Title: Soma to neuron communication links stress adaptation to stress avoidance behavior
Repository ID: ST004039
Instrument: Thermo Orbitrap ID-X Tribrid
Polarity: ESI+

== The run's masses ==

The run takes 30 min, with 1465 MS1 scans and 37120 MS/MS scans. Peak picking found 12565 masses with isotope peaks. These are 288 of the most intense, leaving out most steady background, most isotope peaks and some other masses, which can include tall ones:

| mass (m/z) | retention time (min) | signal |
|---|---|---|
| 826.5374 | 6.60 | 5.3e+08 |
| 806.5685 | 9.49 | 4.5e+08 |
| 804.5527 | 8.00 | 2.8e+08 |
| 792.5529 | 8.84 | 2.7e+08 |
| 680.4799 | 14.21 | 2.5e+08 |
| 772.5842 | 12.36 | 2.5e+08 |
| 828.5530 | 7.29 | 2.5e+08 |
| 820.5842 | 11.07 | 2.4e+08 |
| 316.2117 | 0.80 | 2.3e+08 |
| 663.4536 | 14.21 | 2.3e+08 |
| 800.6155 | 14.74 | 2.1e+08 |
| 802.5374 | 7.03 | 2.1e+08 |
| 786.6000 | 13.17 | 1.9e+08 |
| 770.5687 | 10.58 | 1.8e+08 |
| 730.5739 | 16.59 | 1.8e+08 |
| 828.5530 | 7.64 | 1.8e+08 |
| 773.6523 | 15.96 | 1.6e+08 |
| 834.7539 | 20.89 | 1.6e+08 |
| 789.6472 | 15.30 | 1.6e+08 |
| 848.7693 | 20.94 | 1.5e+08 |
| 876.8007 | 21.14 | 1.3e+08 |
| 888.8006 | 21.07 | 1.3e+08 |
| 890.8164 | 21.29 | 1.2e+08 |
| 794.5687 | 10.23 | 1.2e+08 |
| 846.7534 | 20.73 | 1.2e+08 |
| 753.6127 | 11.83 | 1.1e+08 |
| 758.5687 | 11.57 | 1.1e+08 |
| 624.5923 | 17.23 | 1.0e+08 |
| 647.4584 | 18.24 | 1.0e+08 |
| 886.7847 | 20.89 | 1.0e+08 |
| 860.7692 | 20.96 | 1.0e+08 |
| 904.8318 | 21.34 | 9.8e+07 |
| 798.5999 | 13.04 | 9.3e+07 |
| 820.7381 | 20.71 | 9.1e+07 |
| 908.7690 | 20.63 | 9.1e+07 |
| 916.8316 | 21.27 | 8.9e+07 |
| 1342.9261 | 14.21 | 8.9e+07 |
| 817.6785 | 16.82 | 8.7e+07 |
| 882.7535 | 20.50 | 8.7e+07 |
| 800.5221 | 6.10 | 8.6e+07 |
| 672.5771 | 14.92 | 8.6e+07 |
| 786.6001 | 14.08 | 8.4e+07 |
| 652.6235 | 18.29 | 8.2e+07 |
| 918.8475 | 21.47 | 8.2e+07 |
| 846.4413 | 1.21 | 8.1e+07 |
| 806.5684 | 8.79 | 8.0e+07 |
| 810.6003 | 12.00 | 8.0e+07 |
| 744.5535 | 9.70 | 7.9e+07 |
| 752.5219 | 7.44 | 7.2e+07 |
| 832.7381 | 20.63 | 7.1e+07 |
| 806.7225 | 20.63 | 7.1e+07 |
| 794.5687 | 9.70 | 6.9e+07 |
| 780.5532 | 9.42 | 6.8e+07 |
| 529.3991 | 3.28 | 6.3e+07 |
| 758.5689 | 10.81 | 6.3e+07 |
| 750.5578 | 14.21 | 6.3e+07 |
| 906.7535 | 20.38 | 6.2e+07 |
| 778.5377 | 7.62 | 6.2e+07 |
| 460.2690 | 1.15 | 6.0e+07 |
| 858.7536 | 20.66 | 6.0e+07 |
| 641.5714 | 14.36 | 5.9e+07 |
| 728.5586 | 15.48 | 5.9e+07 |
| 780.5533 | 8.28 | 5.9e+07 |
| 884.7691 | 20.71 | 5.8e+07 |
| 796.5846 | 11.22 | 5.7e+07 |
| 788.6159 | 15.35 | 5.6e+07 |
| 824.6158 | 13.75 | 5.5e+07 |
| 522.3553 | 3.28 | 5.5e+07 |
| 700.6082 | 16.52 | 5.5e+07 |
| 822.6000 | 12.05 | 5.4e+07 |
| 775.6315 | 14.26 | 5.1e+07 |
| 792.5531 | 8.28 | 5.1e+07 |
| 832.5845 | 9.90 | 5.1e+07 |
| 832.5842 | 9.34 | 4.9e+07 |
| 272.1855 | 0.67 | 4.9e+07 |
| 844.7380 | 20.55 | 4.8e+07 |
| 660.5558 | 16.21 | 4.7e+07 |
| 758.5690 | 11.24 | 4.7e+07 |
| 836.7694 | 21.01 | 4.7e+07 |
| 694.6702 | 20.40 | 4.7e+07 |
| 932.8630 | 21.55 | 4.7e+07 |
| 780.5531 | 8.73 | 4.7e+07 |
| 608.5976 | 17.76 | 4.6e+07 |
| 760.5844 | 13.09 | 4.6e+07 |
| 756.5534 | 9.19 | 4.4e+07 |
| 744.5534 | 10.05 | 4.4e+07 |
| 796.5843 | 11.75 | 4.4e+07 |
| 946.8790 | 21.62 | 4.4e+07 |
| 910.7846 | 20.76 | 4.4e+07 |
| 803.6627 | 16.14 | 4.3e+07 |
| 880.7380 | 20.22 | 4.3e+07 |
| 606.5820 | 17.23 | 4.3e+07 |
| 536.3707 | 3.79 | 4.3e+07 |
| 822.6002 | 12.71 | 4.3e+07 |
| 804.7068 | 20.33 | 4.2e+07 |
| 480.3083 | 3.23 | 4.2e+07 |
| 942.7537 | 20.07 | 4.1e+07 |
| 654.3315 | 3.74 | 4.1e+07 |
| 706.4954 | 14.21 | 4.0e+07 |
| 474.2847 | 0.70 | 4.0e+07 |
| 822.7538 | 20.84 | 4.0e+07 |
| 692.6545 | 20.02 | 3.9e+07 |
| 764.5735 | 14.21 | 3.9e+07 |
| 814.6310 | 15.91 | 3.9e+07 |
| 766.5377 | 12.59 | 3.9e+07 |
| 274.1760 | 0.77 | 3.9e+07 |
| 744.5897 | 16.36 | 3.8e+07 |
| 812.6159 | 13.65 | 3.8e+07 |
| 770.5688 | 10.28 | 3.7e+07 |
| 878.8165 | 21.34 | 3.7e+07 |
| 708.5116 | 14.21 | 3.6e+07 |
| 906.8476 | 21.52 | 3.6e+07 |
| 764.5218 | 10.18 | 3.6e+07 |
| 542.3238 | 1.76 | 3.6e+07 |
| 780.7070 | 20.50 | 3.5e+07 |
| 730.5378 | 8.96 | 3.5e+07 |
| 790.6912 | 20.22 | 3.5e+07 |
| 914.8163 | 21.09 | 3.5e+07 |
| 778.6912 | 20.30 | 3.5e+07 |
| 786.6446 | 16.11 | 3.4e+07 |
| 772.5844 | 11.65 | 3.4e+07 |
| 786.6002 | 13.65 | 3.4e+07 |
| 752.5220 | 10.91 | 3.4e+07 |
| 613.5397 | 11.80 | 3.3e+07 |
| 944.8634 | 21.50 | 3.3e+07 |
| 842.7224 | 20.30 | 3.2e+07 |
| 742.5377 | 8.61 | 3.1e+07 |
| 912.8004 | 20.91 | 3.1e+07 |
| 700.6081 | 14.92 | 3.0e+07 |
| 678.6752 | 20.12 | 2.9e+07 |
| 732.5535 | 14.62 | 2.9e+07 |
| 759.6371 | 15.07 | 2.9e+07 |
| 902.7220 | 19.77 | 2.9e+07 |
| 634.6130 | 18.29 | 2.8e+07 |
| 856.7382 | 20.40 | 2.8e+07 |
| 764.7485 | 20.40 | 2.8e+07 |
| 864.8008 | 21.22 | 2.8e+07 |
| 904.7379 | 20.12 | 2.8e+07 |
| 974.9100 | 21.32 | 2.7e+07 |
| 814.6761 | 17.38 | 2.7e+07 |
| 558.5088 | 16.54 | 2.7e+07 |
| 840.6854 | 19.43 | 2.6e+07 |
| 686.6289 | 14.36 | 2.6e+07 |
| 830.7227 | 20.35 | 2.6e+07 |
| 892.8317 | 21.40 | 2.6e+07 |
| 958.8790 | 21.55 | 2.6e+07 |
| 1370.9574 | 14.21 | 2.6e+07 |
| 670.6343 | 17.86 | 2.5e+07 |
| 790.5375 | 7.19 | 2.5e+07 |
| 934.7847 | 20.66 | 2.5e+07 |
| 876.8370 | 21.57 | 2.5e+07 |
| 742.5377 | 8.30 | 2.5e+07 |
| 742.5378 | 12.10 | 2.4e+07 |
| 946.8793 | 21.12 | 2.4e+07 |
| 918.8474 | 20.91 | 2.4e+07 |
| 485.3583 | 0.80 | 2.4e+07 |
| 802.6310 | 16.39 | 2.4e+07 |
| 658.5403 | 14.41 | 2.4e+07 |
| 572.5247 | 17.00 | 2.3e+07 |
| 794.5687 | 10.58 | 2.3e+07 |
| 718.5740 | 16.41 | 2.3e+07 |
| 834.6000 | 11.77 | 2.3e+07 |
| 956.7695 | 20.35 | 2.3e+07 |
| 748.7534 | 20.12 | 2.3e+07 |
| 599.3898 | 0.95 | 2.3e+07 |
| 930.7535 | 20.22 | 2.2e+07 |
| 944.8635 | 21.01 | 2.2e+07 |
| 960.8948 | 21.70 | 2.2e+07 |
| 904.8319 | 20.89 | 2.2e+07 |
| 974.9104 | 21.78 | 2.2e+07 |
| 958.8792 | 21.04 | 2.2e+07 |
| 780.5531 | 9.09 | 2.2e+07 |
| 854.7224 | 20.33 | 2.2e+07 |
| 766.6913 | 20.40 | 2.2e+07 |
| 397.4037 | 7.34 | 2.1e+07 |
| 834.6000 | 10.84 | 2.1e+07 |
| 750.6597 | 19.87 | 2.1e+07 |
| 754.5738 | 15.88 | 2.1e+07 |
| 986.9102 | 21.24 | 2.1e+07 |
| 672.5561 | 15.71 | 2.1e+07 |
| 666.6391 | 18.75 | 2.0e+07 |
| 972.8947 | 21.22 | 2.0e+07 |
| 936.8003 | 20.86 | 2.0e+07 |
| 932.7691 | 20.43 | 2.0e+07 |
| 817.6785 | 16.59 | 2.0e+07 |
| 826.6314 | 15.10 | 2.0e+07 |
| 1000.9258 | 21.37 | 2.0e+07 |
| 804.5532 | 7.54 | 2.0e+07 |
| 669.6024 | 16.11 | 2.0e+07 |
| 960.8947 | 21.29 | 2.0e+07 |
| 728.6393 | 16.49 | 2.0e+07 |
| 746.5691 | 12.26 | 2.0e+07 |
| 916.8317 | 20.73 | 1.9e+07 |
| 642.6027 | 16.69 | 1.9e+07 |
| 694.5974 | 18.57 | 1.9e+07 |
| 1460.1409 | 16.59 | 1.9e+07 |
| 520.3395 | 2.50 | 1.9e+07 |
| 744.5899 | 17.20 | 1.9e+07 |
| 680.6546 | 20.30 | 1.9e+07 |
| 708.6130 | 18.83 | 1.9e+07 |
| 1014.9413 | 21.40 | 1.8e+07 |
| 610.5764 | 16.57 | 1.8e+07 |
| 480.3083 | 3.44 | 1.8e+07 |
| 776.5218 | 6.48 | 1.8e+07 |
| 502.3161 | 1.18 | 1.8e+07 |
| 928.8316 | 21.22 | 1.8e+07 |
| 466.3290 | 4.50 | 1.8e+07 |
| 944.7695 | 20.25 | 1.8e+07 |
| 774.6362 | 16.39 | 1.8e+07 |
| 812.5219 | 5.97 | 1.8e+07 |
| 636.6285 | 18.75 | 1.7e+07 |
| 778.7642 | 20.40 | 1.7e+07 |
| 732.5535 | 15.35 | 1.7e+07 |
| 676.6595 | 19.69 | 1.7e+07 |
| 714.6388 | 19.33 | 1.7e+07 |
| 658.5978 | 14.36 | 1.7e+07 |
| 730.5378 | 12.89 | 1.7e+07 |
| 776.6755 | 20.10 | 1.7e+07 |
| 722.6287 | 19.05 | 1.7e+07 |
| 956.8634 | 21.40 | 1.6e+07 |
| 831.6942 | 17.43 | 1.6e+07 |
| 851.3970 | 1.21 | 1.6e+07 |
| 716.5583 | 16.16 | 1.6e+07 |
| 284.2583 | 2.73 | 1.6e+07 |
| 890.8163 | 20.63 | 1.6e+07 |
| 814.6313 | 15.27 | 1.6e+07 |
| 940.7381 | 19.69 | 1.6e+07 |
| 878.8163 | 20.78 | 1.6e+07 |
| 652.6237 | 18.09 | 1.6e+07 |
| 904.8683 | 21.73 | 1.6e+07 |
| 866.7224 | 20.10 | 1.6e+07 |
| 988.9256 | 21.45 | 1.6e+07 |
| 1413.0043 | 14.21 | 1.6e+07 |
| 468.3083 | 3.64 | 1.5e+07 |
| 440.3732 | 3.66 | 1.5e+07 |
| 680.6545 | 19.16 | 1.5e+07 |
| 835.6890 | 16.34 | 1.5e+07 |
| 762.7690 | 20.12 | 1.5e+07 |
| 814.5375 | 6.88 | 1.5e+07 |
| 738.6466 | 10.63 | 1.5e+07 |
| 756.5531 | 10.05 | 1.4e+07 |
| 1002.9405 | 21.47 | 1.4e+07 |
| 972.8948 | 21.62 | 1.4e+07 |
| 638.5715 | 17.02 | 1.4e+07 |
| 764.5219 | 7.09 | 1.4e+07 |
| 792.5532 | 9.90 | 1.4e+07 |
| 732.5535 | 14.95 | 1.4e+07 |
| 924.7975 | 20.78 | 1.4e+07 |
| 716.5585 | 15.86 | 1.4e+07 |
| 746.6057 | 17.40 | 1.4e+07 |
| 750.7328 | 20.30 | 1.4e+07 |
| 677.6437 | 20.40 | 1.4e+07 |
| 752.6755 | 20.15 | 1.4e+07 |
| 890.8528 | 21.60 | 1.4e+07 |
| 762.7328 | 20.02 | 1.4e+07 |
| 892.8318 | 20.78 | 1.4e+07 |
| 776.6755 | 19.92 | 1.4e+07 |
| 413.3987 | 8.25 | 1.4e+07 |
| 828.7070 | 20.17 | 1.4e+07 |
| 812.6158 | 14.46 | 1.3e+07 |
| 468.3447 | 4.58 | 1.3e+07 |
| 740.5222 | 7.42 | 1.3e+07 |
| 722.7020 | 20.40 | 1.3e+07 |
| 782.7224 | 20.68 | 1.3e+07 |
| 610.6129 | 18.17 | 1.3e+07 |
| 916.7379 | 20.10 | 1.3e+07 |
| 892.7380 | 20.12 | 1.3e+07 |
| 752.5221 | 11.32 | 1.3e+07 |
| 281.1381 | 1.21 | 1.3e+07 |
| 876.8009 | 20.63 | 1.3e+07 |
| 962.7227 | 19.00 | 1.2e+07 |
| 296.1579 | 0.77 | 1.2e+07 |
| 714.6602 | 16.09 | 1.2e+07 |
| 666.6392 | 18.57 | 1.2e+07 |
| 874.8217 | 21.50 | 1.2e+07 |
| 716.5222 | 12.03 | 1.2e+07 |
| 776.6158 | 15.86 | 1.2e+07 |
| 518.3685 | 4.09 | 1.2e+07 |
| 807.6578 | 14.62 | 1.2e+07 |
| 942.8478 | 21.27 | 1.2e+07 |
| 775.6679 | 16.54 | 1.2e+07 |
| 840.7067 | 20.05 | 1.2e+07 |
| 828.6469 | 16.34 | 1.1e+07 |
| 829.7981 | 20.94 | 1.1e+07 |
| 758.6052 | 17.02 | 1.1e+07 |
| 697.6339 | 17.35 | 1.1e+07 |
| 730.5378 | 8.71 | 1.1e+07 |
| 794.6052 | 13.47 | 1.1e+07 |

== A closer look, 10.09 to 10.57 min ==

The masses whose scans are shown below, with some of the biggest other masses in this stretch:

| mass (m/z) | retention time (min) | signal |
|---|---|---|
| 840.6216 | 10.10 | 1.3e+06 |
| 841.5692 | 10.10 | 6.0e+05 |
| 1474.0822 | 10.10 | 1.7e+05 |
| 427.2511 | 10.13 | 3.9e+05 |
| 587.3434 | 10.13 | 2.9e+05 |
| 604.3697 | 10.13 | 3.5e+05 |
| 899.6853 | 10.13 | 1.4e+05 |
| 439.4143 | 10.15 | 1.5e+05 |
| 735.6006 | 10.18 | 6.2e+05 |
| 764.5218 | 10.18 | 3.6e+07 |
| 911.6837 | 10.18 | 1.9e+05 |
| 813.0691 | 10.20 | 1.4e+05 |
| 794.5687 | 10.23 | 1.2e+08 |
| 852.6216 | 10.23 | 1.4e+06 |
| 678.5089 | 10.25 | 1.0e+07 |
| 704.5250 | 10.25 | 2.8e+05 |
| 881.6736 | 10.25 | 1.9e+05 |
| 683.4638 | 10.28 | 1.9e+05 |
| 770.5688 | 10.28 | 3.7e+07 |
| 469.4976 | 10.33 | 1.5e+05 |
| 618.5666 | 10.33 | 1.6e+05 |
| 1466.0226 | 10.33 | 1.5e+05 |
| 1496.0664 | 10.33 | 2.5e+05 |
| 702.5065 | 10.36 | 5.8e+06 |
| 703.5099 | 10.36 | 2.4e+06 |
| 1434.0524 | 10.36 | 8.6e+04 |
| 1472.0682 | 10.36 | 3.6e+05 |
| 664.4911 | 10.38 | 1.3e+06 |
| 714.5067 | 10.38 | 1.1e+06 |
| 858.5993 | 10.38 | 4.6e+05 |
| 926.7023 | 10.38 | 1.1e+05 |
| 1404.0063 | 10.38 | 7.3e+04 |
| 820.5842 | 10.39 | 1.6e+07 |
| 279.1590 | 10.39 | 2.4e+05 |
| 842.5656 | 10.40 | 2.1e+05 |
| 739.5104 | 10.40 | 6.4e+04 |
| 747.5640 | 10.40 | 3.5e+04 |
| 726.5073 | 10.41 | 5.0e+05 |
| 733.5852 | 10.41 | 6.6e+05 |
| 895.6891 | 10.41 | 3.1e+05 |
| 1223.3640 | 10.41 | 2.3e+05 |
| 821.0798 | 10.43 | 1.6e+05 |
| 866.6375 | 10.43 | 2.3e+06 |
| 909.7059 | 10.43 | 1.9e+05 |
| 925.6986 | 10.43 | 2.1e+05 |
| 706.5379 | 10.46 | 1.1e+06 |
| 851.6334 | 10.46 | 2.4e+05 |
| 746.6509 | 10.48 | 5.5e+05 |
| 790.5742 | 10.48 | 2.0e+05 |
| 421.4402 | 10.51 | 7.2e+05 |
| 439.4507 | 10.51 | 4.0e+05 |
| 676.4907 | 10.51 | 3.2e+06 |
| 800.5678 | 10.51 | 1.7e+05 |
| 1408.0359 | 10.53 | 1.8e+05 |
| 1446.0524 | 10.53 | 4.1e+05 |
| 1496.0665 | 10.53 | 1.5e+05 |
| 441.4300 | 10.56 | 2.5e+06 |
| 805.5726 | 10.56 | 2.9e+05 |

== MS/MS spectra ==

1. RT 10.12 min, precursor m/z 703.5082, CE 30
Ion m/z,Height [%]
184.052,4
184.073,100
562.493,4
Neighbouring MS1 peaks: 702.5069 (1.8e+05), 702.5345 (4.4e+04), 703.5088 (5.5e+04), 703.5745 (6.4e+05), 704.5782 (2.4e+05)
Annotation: Tentative composition C38H73NO8P+. What was isolated is the M+1 isotope of that ion. The spectrum may be mixed.

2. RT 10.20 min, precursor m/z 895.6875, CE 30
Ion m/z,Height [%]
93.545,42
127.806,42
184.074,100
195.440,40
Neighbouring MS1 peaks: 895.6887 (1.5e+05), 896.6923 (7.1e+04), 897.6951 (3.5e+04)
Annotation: Tentative composition C51H96N2O8P+. This scan alone may not settle the call. Much of the strong signal is not assigned to this ion.

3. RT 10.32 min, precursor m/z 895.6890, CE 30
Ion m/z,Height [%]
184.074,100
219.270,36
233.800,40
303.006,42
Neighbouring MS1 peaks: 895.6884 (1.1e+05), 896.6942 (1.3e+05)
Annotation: Tentative composition C51H96N2O8P+.

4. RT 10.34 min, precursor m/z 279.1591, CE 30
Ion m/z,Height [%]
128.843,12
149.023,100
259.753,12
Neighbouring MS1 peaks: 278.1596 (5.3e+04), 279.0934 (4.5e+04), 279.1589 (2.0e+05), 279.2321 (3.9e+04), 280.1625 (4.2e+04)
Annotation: C16H23O4+; most likely C16H22O4 as [M+H]+. No structure assigned. Class: Benzene and substituted derivatives.
Peak formulas, by exact mass: 149.023 = C8H5O3+
Ranked candidates for C16H22O4 [M+H]+: Dibutyl phthalate, CCCCOC(=O)c1ccccc1C(=O)OCCCC, p=34% | Octyl hydrogen phthalate, CCCCCCCCOC(=O)c1ccccc1C(=O)O, p=5% | Diisobutyl phthalate, CC(C)COC(=O)c1ccccc1C(=O)OCC(C)C, p=5% | other, p=56%

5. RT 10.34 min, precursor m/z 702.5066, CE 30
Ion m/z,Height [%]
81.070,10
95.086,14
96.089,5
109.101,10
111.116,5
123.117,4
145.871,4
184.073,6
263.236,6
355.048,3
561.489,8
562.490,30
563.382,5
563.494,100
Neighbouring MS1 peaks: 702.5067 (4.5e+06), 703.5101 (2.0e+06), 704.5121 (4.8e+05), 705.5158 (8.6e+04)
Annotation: Ion formula C38H73NO8P+; adduct and structure open. Class: Glycerophospholipids.
Peak formulas, by exact mass: 263.236 = C18H31O+ | 184.073 = C5H15NO4P+ | 123.117 = C9H15+ | 111.116 = C8H15+ | 109.101 = C8H13+ | 95.086 = C7H11+ | 81.070 = C6H9+

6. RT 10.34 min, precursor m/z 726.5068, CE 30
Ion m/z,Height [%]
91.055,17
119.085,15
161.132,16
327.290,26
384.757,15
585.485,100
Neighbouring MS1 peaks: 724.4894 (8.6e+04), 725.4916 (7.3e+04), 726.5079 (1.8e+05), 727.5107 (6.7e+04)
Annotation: Lipid: PE 35:4 (C40H72NO8P, [M+H]+).
Peak formulas, by exact mass: 585.485 = C38H65O4+ | 161.132 = C12H17+ | 119.085 = C9H11+ | 91.055 = C7H7+

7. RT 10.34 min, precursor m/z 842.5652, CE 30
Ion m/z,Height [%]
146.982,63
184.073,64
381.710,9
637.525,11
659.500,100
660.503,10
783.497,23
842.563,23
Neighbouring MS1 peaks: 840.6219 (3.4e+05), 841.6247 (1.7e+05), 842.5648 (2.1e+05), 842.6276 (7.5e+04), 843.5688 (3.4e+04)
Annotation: C47H82NNaO8P+; most likely C47H82NO8P as [M+Na]+. No structure assigned. Class: Glycerophospholipids.
Peak formulas, by exact mass: 842.563 = C47H82NNaO8P+ (precursor) | 146.982 = C2H5NaO4P+

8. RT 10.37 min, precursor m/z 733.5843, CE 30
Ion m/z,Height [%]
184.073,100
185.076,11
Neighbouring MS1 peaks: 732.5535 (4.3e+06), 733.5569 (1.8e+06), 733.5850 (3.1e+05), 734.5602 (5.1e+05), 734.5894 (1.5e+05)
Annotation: A weak lead: SM 35:1;O3, C40H81N2O7P, [M+H]+. The spectrum may be mixed.
Peak formulas, by exact mass: 184.073 = C5H15NO4P+

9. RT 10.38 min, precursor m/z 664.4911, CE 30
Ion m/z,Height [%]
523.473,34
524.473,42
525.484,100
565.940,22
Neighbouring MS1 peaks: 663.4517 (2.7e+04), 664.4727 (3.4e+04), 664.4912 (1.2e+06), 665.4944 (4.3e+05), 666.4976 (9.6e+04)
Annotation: Ion formula C35H71NO8P+; adduct and structure open. This scan alone may not settle the call.

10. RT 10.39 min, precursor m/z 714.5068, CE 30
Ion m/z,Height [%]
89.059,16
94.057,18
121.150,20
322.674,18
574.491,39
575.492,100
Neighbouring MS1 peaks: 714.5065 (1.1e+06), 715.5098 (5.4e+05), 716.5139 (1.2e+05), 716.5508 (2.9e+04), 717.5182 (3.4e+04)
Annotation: Tentative composition C39H73NO8P+.

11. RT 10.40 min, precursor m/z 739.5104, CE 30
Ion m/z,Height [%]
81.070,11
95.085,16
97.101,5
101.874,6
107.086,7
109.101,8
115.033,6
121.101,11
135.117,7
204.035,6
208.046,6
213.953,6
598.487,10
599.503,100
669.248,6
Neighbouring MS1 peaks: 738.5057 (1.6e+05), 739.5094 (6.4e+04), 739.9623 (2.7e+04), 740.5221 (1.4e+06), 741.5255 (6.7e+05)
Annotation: Tentative composition C41H73NO8P+. Class: Glycerophospholipids. What was isolated is the M+1 isotope of that ion.

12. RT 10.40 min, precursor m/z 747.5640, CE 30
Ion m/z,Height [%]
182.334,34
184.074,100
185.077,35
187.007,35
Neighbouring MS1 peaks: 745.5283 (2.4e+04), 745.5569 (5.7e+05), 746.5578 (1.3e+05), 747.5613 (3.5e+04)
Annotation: C40H80N2O8P+; most likely C40H76NO8P as [M+NH4]+. No structure assigned.

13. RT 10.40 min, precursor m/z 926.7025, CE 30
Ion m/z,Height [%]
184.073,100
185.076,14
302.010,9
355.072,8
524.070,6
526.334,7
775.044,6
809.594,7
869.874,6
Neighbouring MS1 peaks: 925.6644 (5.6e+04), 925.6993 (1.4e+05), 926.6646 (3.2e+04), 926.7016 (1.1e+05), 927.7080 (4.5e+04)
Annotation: Likely the lipid PC 44:5;O (C52H94NO9P, [M+NH4]+). What was isolated is the M+1 isotope of that ion.

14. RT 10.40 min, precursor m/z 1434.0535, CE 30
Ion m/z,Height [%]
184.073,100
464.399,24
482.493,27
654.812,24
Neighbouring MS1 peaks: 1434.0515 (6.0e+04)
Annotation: A weak lead: PC 30:0, C38H76NO8P, [2M+Na]+. Another ion of the same compound would help confirm this.
Peak formulas, by exact mass: 482.493 = C31H64NO2+

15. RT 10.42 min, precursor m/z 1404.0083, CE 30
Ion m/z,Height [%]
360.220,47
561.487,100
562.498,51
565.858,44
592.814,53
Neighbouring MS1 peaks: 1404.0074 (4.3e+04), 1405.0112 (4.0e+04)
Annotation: Tentative composition C76H145N2O16P2+. Another ion of the same compound would help confirm this. Much of the strong signal is not assigned to this ion.

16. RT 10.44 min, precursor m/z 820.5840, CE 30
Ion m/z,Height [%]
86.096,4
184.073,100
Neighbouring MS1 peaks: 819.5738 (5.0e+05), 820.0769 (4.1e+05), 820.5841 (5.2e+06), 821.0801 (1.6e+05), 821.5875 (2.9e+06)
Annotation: C47H83NO8P+; most likely C47H82NO8P as [M+H]+. No structure assigned. Class: Glycerophospholipids.
Peak formulas, by exact mass: 184.073 = C5H15NO4P+

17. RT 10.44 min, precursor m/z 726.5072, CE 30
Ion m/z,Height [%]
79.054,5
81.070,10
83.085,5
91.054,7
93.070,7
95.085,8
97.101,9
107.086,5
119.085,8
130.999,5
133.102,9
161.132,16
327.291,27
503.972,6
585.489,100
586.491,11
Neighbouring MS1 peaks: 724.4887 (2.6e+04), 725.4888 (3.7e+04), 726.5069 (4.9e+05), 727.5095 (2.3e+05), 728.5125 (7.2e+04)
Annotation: phosphatidylethanolamine; PE 35:4; C40H72NO8P; [M+H]+.
Peak formulas, by exact mass: 327.291 = C23H37N+• | 161.132 = C12H17+ | 119.085 = C9H11+ | 107.086 = C8H11+ | 97.101 = C7H13+ | 95.085 = C7H11+ | 93.070 = C7H9+ | 91.054 = C7H7+ | 83.085 = C6H11+ | 81.070 = C6H9+ | 79.054 = C6H7+

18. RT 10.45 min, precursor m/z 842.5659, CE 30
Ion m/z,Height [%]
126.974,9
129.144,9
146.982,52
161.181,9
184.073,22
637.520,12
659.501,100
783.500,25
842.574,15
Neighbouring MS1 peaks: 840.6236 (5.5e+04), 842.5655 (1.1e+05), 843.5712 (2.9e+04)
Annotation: C47H82NNaO8P+; most likely C47H82NO8P as [M+Na]+. No structure assigned. Class: Glycerophospholipids.
Peak formulas, by exact mass: 842.574 = C47H82NNaO8P+ (precursor) | 146.982 = C2H5NaO4P+

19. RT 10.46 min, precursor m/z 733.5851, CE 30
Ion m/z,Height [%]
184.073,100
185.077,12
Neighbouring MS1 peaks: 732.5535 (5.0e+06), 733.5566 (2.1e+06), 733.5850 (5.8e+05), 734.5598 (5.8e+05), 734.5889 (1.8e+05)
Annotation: A weak lead: SM 35:1;O3, C40H81N2O7P, [M+H]+. The spectrum may be mixed.
Peak formulas, by exact mass: 184.073 = C5H15NO4P+

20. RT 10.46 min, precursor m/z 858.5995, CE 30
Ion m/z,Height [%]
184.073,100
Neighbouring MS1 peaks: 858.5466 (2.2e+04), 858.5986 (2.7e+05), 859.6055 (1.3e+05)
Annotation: C50H85NO8P+; most likely C50H84NO8P as [M+H]+. No structure assigned. Class: Glycerophospholipids.
Peak formulas, by exact mass: 184.073 = C5H15NO4P+

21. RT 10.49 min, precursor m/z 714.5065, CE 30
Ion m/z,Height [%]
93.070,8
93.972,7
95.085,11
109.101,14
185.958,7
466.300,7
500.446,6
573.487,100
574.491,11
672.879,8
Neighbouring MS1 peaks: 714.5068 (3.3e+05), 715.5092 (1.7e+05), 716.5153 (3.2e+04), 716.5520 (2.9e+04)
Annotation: Lipid: PE 34:3 (C39H72NO8P, [M+H]+).
Peak formulas, by exact mass: 573.487 = C37H65O4+ | 500.446 = C33H58NO2+ | 109.101 = C8H13+ | 95.085 = C7H11+ | 93.070 = C7H9+

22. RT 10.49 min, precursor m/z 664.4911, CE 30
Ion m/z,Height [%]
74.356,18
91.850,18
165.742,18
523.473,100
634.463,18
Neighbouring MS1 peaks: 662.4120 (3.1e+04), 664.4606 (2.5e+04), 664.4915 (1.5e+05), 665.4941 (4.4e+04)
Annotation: Ion formula C35H71NO8P+; adduct and structure open. This scan alone may not settle the call.

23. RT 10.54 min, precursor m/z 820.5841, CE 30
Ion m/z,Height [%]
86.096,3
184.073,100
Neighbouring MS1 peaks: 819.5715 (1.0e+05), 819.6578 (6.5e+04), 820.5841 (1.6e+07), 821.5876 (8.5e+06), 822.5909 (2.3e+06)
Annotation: C47H83NO8P+; most likely C47H82NO8P as [M+H]+. No structure assigned. Class: Glycerophospholipids.
Peak formulas, by exact mass: 184.073 = C5H15NO4P+

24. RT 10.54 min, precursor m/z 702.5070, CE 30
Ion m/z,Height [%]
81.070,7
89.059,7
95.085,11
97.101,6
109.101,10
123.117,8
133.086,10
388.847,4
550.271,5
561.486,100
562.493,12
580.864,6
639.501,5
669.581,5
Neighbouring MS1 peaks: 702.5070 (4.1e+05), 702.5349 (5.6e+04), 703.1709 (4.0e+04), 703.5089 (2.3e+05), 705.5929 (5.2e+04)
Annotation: PE 33:2, C38H72NO8P, [M+H]+; phosphatidylethanolamine by its class-specific fragments. Sum composition; the individual chains are not resolved.
Peak formulas, by exact mass: 562.493 = C32H69NO4P+ | 561.486 = C36H65O4+ | 123.117 = C9H15+ | 109.101 = C8H13+ | 97.101 = C7H13+ | 95.085 = C7H11+ | 81.070 = C6H9+

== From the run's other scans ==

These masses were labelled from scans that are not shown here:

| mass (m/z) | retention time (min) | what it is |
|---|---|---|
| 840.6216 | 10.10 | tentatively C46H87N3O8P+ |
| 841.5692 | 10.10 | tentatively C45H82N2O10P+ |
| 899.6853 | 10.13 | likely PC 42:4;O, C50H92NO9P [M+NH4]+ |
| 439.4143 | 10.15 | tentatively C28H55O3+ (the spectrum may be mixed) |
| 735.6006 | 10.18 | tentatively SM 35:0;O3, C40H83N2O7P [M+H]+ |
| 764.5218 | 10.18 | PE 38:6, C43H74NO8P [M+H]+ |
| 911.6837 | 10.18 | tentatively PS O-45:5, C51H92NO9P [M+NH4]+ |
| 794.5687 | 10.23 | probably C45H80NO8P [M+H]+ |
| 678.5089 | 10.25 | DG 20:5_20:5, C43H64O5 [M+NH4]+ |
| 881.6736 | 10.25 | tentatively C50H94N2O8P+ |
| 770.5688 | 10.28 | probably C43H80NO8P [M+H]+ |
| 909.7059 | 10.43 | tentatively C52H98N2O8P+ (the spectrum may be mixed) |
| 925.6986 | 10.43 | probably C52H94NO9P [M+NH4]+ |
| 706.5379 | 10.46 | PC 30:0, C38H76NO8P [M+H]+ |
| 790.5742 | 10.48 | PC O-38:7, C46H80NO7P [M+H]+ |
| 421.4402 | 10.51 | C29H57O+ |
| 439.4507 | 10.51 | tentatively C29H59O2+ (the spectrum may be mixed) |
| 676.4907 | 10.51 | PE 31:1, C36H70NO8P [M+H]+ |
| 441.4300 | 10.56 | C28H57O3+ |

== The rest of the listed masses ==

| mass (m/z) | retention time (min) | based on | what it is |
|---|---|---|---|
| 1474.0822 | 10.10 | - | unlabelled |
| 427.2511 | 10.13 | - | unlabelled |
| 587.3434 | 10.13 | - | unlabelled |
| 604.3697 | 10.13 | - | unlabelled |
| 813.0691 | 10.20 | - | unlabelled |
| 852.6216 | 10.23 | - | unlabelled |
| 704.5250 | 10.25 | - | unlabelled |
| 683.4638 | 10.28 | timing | probably [M+Na]+ of the molecule that gives 678.5089 (DG 20:5_20:5) |
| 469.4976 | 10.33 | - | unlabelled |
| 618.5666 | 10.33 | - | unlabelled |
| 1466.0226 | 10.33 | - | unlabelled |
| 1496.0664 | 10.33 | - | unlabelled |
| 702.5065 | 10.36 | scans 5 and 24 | PE 33:2, C38H72NO8P [M+H]+ |
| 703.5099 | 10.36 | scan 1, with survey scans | probably an isotope peak of 702.5065 |
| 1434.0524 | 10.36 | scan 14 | tentatively PC 30:0, C38H76NO8P [2M+Na]+ |
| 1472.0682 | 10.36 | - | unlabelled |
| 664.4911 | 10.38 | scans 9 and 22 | probably C35H71NO8P+ |
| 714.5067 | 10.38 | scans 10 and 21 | PE 34:3, C39H72NO8P [M+H]+ |
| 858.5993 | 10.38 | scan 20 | probably C50H84NO8P [M+H]+ |
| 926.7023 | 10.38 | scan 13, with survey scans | probably an isotope peak of 925.6986 |
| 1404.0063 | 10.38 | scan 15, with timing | probably [2M+H]+ of the molecule that gives 702.5065 (PE 33:2) |
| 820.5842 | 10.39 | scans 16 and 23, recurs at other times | probably C47H82NO8P [M+H]+ (perhaps background, or a peak's tail) |
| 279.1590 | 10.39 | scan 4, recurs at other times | probably C16H22O4 [M+H]+ (perhaps background, or a peak's tail) |
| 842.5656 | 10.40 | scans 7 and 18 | probably C47H82NO8P [M+Na]+ |
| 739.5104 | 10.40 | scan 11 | perhaps an isotope peak of C41H73NO8P+ |
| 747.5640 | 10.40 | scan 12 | probably C40H76NO8P [M+NH4]+ |
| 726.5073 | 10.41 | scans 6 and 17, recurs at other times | PE 35:4, C40H72NO8P [M+H]+ (perhaps background, or a peak's tail) |
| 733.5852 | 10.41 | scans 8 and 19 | tentatively SM 35:1;O3, C40H81N2O7P [M+H]+ (the spectrum may be mixed) |
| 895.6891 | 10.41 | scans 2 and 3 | tentatively C51H96N2O8P+ (the spectrum may be mixed) |
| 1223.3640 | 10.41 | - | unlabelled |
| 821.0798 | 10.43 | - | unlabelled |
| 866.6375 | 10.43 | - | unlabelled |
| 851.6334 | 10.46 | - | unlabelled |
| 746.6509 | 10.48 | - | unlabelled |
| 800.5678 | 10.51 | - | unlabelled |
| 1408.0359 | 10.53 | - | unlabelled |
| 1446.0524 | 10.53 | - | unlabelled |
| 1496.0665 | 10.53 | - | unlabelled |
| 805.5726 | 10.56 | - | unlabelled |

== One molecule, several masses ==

- At 10.25 min, 2 masses probably come from one molecule, DG 20:5_20:5 (C43H64O5): 678.5089 [M+NH4]+ and 683.4638 [M+Na]+.
- At 10.36 min, 2 masses probably come from one molecule, PE 33:2 (C38H72NO8P): 702.5065 [M+H]+ and 1404.0063 [2M+H]+.